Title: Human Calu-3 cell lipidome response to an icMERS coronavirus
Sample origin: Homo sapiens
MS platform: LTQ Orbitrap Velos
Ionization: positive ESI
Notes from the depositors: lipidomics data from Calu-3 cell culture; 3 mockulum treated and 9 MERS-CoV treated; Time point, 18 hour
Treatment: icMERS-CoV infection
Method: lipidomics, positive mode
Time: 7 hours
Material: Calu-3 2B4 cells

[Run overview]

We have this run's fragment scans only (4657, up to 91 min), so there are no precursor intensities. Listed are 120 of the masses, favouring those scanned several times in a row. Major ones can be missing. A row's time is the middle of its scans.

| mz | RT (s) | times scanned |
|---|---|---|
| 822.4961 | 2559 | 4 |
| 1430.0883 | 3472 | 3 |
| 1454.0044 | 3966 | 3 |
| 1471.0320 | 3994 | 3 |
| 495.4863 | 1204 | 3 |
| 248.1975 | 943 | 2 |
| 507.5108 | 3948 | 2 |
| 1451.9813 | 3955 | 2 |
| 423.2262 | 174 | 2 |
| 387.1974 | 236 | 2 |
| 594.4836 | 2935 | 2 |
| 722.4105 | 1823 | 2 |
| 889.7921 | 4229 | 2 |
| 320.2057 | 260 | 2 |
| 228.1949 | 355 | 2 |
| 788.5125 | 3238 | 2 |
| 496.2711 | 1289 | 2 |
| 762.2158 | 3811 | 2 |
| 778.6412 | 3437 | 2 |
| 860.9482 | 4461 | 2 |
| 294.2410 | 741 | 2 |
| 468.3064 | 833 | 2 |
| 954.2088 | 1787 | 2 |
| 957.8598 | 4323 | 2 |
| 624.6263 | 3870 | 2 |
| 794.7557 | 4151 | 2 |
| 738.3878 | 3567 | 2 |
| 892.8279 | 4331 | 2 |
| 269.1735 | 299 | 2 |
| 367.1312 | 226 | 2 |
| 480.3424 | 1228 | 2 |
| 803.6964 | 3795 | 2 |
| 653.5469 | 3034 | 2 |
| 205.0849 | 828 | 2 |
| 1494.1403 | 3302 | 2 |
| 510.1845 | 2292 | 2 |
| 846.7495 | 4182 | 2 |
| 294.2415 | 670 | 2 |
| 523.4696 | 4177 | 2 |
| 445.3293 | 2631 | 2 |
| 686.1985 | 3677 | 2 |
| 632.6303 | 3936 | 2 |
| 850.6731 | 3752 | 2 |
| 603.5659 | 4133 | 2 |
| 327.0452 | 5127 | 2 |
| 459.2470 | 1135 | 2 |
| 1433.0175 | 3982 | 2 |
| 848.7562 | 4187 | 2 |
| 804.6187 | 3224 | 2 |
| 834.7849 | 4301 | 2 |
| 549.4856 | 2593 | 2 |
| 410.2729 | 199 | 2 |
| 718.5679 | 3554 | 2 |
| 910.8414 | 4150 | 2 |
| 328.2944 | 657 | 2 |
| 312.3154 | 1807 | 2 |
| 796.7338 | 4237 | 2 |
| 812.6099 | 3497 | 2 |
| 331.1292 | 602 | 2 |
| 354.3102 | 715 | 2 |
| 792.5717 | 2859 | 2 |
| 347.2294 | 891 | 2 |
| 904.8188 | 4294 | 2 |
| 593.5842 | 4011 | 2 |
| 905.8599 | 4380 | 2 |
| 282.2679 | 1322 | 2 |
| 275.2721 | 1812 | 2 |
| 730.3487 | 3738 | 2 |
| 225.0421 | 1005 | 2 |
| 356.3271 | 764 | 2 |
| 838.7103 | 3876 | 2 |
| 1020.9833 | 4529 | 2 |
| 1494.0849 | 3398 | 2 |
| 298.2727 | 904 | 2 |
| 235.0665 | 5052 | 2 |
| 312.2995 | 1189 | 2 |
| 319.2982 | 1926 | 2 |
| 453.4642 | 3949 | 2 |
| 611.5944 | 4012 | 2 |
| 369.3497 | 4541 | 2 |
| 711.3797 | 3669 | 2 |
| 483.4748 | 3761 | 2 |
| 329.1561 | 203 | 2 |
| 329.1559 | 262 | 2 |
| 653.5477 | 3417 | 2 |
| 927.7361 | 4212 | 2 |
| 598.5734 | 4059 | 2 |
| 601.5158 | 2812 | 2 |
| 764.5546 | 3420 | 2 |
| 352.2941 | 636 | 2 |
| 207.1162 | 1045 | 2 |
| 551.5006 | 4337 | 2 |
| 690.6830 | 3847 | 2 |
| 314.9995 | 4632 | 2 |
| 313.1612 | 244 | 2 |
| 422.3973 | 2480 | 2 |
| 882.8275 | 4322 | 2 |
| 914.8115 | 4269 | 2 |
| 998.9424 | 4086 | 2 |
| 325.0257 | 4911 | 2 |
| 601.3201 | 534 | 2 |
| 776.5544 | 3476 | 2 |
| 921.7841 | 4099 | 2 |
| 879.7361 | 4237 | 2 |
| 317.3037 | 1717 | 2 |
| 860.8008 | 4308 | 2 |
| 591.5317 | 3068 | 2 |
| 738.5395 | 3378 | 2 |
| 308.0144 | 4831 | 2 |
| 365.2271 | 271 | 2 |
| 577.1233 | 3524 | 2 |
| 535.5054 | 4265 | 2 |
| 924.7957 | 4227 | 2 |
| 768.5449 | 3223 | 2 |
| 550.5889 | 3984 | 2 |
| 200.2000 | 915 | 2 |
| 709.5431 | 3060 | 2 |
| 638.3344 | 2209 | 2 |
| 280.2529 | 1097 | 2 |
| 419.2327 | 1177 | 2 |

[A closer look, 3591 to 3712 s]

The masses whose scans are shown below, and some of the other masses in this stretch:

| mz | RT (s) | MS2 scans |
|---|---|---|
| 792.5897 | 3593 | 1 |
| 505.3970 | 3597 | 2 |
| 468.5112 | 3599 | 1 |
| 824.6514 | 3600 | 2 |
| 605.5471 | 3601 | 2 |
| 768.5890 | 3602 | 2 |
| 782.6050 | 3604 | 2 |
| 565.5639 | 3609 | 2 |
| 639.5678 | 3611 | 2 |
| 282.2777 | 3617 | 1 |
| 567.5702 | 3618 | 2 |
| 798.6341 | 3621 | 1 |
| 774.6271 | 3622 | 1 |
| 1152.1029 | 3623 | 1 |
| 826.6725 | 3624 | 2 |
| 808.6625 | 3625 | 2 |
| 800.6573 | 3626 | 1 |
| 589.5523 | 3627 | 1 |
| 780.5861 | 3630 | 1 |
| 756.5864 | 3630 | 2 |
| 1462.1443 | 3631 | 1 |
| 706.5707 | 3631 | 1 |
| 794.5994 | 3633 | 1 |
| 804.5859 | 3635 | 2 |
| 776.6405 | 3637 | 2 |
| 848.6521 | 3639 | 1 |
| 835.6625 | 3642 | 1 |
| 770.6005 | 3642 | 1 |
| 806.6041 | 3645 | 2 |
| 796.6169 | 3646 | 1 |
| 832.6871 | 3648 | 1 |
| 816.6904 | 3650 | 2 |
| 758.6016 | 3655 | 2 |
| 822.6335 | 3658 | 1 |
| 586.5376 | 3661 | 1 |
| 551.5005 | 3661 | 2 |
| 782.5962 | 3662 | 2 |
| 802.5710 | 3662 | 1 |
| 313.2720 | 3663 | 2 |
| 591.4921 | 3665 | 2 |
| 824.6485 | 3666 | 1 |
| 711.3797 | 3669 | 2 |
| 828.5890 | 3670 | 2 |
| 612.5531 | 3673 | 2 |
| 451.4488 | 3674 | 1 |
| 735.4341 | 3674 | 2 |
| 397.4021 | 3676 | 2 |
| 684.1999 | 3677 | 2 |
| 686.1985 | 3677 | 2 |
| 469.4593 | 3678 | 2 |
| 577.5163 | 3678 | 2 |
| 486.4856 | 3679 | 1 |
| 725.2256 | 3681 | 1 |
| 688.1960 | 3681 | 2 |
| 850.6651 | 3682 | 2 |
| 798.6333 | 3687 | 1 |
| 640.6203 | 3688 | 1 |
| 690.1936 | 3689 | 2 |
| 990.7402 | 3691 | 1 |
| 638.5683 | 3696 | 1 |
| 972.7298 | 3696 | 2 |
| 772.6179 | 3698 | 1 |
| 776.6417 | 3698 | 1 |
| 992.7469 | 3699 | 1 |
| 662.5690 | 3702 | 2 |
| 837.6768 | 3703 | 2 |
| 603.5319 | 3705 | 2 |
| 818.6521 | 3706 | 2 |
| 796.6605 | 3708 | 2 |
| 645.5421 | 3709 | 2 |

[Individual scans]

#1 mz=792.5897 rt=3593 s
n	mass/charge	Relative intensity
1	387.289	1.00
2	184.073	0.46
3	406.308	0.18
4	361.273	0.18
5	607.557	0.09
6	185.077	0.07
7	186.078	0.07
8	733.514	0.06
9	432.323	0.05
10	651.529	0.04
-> Ion formula probably C46H83NO7P+. (p = 0.80). Likely class: Glycerophospholipids.
Assigned peaks: 184.073 C5H15NO4P+ | 361.273 C23H37O3+ | 387.289 C25H39O3+ | 406.308 C21H45NO4P+ | 432.323 C23H47NO4P+ | 733.514 C43H74O7P+ (loss of C3H9N)

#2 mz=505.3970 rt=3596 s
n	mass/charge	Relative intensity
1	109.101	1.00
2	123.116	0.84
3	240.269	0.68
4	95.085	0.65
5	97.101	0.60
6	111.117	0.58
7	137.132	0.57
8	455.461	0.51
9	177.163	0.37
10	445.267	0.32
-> Ion formula probably C30H53N2O4+. This scan alone may not settle the call. (p = 0.73).
Assigned peaks: 95.085 C7H11+ | 97.101 C7H13+ | 109.101 C8H13+ | 111.117 C8H15+ | 123.116 C9H15+ | 137.132 C10H17+ | 177.163 C13H21+ | 240.269 C16H34N+

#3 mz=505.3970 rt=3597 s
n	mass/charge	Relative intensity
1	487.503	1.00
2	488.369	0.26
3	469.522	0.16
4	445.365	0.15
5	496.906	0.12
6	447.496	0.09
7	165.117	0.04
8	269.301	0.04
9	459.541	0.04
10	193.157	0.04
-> Ion formula probably C30H53N2O4+. This scan alone may not settle the call.

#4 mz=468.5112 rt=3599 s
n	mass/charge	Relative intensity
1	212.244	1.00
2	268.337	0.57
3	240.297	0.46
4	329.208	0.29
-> Ion formula probably C31H66NO+. This scan alone may not settle the call.

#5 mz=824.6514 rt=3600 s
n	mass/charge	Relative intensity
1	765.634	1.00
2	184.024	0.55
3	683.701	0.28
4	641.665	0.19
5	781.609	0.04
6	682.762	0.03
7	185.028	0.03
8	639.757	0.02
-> The ion is C48H91NO7P+. This scan alone may not settle the call.

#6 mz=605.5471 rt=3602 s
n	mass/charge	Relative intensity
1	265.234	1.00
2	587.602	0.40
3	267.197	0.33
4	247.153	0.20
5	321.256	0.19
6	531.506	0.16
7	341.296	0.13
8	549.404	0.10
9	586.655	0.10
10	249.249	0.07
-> Ion formula probably C39H73O4+. This scan alone may not settle the call.

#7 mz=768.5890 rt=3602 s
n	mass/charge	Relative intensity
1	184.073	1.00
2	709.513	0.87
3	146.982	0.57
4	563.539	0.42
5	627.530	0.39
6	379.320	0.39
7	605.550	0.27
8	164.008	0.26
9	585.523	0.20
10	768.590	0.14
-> A weak lead: PC 36:2, C44H84NO8P, [M+H-H2O]+. This scan alone may not settle the call. (p = 0.63).
Assigned peaks: 184.073 C5H15NO4P+ | 379.320 C24H43O3+ | 563.539 C37H71O3+ | 585.523 C39H69O3+ | 605.550 C39H73O4+ | 709.513 C41H74O7P+ (loss of C3H9N) | 768.590 precursor

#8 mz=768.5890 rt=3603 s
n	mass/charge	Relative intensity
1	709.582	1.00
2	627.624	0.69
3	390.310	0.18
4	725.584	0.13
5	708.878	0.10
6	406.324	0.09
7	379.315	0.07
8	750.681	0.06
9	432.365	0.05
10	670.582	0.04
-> Ion formula probably C44H83NO7P+. This scan alone may not settle the call.

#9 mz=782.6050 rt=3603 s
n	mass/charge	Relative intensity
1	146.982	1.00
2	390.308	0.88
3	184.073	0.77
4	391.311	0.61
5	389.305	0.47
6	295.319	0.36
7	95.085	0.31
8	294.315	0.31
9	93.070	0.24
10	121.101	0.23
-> Ion formula probably C45H85NO7P+. This scan alone may not settle the call. (p = 0.70).
Assigned peaks: 93.070 C7H9+ | 95.085 C7H11+ | 121.101 C9H13+ | 184.073 C5H15NO4P+ | 294.315 C20H40N+ | 389.305 C25H41O3+

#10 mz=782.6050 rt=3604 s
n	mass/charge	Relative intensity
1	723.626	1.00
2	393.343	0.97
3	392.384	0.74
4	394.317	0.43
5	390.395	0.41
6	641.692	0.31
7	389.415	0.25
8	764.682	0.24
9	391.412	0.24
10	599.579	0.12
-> Ion formula probably C45H85NO7P+. This scan alone may not settle the call. Some main peaks are unassigned, so the spectrum may be mixed.

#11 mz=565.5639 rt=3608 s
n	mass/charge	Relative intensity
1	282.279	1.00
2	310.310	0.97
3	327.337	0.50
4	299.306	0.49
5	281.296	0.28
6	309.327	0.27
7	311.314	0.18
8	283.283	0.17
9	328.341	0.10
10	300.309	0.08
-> [M+H]+ of C36H72N2O2; probably N-[2-(hexadecanoylamino)ethyl]octadecanamide, CCCCCCCCCCCCCCCCCC(=O)NCCNC(=O)CCCCCCCCCCCCCCC or a near isomer. (p = 0.73).
Assigned peaks: 281.296 C18H37N2+ | 282.279 C18H36NO+ | 299.306 C18H39N2O+ | 309.327 C20H41N2+ | 310.310 C20H40NO+ | 327.337 C20H43N2O+

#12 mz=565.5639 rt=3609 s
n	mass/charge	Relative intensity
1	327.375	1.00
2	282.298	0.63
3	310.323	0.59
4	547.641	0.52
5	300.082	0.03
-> The ion is C36H73N2O2+. This scan alone may not settle the call.

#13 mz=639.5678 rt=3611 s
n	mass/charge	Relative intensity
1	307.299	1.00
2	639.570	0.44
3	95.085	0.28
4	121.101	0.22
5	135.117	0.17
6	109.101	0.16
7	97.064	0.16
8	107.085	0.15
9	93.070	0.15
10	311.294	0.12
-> Ion formula probably C43H75O3+.
Assigned peaks: 93.070 C7H9+ | 95.085 C7H11+ | 97.064 C6H9O+ | 107.085 C8H11+ | 109.101 C8H13+ | 121.101 C9H13+ | 135.117 C10H15+ | 307.299 C21H39O+ | 311.294 C20H39O2+ | 639.570 precursor

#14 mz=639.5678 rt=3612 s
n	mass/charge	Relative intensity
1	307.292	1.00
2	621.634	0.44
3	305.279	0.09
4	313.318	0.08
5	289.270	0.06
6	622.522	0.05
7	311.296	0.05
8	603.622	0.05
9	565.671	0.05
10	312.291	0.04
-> Ion formula probably C43H75O3+. This scan alone may not settle the call. Some main peaks are unassigned, so the spectrum may be mixed.

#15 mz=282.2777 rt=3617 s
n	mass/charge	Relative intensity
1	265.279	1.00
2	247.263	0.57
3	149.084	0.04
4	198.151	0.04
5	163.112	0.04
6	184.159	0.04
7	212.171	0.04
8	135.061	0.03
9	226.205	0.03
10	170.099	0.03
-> The ion is C18H36NO+. This scan alone may not settle the call.

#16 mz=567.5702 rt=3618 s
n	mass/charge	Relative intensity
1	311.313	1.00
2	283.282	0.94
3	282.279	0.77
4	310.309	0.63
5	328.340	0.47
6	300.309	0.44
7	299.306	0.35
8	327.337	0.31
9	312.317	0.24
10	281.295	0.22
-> The ion is C36H73N2O2+. What was isolated is the M+2 isotope of that ion.

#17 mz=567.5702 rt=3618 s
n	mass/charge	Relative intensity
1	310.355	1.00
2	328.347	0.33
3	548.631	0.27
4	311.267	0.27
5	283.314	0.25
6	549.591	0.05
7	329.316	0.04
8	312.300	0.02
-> Ion formula probably C36H73N2O2+. What was isolated is the M+2 isotope of that ion.

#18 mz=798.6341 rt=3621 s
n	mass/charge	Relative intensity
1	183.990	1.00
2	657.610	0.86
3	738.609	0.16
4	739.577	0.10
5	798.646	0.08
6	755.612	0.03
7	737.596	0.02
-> Ion formula probably C46H89NO7P+. This scan alone may not settle the call.

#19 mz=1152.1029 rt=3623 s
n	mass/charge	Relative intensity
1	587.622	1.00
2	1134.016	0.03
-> Ion formula probably C72H144N4NaO4+. This ion alone may not settle the call. Some main peaks are unassigned, so the spectrum may be mixed.

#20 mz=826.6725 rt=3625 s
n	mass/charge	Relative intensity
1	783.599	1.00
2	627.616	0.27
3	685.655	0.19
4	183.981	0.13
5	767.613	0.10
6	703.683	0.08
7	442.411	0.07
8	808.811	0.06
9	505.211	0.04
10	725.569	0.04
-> Ion formula probably C48H92NO9+. This scan alone may not settle the call. Some main peaks are unassigned, so the spectrum may be mixed.

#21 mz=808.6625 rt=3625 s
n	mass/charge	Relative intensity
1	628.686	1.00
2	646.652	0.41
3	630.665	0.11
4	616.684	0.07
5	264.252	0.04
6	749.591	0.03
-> The ion is C48H90NO8+. (p = 0.97) Likely class: Sphingolipids. This scan alone may not settle the call.

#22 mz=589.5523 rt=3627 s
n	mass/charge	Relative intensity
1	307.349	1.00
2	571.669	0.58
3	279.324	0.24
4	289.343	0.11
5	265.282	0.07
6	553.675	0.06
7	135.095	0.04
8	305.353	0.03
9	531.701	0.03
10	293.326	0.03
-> The ion is C39H73O3+. This scan alone may not settle the call.

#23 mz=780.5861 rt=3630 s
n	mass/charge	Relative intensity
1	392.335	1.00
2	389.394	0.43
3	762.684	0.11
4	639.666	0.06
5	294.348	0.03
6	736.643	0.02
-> The ion is C45H83NO7P+. This scan alone may not settle the call.

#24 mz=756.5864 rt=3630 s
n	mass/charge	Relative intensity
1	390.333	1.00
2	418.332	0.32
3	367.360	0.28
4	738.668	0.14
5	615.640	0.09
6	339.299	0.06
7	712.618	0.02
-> The ion is C43H83NO7P+. This scan alone may not settle the call.

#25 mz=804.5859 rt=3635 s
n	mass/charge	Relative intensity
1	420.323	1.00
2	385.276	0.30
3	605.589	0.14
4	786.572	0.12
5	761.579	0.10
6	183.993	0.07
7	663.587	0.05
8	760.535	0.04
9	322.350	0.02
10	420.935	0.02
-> The ion is C47H83NO7P+. (p = 0.98). Likely class: Glycerophospholipids. This scan alone may not settle the call.
Assigned peaks: 385.276 C28H35N+• | 420.323 C22H47NO4P+

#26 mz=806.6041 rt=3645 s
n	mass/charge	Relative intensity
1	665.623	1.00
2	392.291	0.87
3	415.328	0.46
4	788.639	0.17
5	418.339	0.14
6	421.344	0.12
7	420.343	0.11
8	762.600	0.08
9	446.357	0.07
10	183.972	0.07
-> Ion formula probably C47H85NO7P+. (p = 0.74).
Assigned peaks: 392.291 C20H43NO4P+ | 665.623 C46H81O2+

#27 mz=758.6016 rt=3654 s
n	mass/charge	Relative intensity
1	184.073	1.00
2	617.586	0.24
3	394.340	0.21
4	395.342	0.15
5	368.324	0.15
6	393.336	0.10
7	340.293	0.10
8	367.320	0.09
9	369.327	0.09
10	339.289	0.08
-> Ion formula probably C43H85NO7P+. (p = 0.81).
Assigned peaks: 184.073 C5H15NO4P+ | 339.289 C21H39O3+ | 367.320 C23H43O3+ | 393.336 C25H45O3+ | 617.586 C41H77O3+

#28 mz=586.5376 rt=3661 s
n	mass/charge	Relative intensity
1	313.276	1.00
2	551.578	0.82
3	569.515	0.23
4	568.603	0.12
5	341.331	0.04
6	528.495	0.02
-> The ion is C35H72NO5+. (p = 0.99).
Assigned peaks: 313.276 C22H35N+• | 569.515 C35H69O5+ (loss of NH3)

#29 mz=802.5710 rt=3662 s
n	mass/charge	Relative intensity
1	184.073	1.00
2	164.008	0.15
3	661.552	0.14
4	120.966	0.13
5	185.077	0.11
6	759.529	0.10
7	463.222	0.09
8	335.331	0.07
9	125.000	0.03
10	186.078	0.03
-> Formula only (level 4): ion C47H81NO7P+; adduct uncertain.
Assigned peaks: 184.073 C5H15NO4P+ | 335.331 C23H43O+ | 759.529 C45H76O7P+ (loss of C2H5N)

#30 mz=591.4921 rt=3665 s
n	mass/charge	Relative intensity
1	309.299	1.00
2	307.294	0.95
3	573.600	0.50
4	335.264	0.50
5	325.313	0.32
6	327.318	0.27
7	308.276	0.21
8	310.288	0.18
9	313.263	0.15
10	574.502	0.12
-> The ion is C35H68NaO5+. This scan alone may not settle the call.

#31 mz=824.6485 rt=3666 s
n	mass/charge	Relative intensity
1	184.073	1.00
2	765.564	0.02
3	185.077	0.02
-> Lipid: PC O-40:4 (C48H90NO7P, [M+H]+).
Assigned peaks: 184.073 C5H15NO4P+

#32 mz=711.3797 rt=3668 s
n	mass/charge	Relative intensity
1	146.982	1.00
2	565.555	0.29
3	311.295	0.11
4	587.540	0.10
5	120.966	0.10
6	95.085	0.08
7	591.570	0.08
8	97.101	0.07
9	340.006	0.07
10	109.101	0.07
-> Small ions: 109.101 C8H13+, 97.101 C7H13+, 95.085 C7H11+.

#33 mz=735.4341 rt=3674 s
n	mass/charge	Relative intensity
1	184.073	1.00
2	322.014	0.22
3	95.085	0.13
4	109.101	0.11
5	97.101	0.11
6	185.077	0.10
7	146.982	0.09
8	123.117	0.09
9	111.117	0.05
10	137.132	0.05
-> Small ions: 123.117 C9H15+, 111.117 C8H15+, 109.101 C8H13+, 97.101 C7H13+, 95.085 C7H11+.

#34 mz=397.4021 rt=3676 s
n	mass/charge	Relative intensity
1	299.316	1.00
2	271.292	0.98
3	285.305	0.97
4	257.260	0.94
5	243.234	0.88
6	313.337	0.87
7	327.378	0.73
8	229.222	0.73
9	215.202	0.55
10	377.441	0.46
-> Ion formula probably C26H53O2+. Some main peaks are unassigned, so the spectrum may be mixed.

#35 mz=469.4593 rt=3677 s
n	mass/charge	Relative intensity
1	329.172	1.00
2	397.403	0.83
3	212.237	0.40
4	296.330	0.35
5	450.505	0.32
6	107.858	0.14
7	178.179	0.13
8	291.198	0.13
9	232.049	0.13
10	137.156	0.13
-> Ion formula probably C30H61O3+. This scan alone may not settle the call.

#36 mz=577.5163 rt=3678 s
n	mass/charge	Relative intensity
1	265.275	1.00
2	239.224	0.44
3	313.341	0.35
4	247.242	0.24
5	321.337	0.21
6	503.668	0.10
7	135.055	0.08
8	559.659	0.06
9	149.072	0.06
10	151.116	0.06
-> Ion formula probably C37H69O4+. This scan alone may not settle the call.

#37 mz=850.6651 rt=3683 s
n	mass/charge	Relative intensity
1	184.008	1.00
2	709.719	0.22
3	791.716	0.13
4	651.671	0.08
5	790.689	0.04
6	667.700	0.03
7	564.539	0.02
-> Ion formula probably C50H93NO7P+. This scan alone may not settle the call.

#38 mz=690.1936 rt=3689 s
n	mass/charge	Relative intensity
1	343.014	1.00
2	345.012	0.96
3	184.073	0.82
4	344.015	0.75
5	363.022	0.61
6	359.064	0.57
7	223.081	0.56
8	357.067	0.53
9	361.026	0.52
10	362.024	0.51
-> No annotation.

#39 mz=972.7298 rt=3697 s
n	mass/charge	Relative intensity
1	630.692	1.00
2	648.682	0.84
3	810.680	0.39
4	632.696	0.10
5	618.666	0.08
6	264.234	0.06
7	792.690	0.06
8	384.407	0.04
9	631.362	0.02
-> Likely formula C54H101NO13 ([M+H]+, ion C54H102NO13+). (p = 0.92). Likely class: Sphingolipids. This scan alone may not settle the call.
Assigned peaks: 630.692 C44H88N+ | 792.690 C45H94NO9+ | 810.680 C48H92NO8+

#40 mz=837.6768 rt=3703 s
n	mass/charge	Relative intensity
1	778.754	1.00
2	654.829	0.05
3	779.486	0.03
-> The ion is C47H95N2NaO6P+. This scan alone may not settle the call. Some main peaks are unassigned, so the spectrum may be mixed.

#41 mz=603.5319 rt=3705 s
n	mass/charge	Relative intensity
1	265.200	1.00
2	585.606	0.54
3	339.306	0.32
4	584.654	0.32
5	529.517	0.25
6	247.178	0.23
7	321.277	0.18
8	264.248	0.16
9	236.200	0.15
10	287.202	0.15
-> Ion formula probably C39H71O4+. Some main peaks are unassigned, so the spectrum may be mixed.

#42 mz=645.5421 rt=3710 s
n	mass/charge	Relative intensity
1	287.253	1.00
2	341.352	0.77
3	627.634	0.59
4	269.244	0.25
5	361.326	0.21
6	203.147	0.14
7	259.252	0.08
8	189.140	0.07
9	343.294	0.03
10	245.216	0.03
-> The ion is C41H73O5+. This scan alone may not settle the call. Some main peaks are unassigned, so the spectrum may be mixed.

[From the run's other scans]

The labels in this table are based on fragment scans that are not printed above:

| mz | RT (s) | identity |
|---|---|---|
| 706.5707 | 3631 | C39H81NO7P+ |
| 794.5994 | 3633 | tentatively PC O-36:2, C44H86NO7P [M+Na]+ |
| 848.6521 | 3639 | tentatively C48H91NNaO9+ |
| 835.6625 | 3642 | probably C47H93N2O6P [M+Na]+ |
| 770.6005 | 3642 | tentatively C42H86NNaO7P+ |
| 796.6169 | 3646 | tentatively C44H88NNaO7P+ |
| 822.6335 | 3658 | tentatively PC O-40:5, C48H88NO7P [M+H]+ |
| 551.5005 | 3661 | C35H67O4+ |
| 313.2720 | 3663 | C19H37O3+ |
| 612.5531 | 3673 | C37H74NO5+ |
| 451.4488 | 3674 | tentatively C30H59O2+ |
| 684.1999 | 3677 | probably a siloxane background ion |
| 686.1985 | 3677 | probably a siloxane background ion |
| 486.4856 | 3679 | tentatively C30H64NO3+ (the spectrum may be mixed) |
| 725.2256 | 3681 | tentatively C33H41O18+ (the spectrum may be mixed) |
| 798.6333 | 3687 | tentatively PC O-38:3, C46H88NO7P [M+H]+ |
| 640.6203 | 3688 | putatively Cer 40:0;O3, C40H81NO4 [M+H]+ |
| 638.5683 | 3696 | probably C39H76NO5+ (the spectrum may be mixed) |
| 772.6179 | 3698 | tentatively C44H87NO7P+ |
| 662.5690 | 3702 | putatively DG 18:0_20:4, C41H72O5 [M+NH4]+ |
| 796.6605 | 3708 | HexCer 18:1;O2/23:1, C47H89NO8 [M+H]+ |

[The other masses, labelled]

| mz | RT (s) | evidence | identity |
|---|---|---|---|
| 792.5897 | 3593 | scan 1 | tentatively C46H83NO7P+ |
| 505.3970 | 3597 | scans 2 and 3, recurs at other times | tentatively C30H53N2O4+ (perhaps background, or a peak's tail) |
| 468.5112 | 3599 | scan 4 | tentatively C31H66NO+ |
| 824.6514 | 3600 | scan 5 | probably C48H91NO7P+ |
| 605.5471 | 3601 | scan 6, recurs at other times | tentatively C39H73O4+ (perhaps background, or a peak's tail) |
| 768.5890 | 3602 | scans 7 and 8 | tentatively PC 36:2, C44H84NO8P [M+H-H2O]+ |
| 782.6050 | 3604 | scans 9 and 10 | tentatively C45H85NO7P+ |
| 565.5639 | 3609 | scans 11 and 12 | likely N-[2-(hexadecanoylamino)ethyl]octadecanamide or an isomer, C36H72N2O2 [M+H]+, usually a lab contaminant |
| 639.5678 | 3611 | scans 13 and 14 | tentatively C43H75O3+ |
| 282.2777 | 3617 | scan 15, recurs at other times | probably C18H36NO+ (perhaps background, or a peak's tail) |
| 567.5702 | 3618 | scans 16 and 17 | perhaps an isotope peak of C36H73N2O2+ |
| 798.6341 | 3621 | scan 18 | tentatively C46H89NO7P+ |
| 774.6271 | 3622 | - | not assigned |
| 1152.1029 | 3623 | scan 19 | tentatively C72H144N4NaO4+ (the spectrum may be mixed) |
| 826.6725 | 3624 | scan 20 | tentatively C48H92NO9+ (the spectrum may be mixed) |
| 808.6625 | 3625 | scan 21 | probably C48H90NO8+ |
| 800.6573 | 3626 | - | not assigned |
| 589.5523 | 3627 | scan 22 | probably C39H73O3+ |
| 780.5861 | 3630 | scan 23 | probably C45H83NO7P+ |
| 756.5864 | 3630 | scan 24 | probably C43H83NO7P+ |
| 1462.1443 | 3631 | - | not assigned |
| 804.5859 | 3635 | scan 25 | probably C47H83NO7P+ |
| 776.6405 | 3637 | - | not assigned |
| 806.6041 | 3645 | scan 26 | tentatively C47H85NO7P+ |
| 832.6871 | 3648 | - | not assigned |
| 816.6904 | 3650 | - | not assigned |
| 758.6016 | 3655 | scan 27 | tentatively C43H85NO7P+ |
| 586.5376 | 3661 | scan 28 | C35H72NO5+ |
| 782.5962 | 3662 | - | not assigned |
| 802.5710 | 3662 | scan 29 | C47H81NO7P+ |
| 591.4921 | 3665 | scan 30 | probably C35H68NaO5+ |
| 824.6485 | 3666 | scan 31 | PC O-40:4, C48H90NO7P [M+H]+ |
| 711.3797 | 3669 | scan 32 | not assigned |
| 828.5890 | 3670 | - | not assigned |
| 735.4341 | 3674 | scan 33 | not assigned |
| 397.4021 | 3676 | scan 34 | tentatively C26H53O2+ (the spectrum may be mixed) |
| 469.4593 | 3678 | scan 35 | tentatively C30H61O3+ |
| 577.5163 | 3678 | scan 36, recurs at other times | tentatively C37H69O4+ (perhaps background, or a peak's tail) |
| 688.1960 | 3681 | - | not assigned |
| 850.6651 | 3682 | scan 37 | tentatively C50H93NO7P+ |
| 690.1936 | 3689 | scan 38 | not assigned |
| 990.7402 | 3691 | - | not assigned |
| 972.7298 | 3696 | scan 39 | probably C54H101NO13 [M+H]+ |
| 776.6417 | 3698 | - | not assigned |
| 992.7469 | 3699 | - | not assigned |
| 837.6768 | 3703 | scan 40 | probably C47H95N2NaO6P+ (the spectrum may be mixed) |
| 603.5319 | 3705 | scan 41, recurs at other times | tentatively C39H71O4+ (the spectrum may be mixed) (perhaps background, or a peak's tail) |
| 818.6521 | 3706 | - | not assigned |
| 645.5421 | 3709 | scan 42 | probably C41H73O5+ (the spectrum may be mixed) |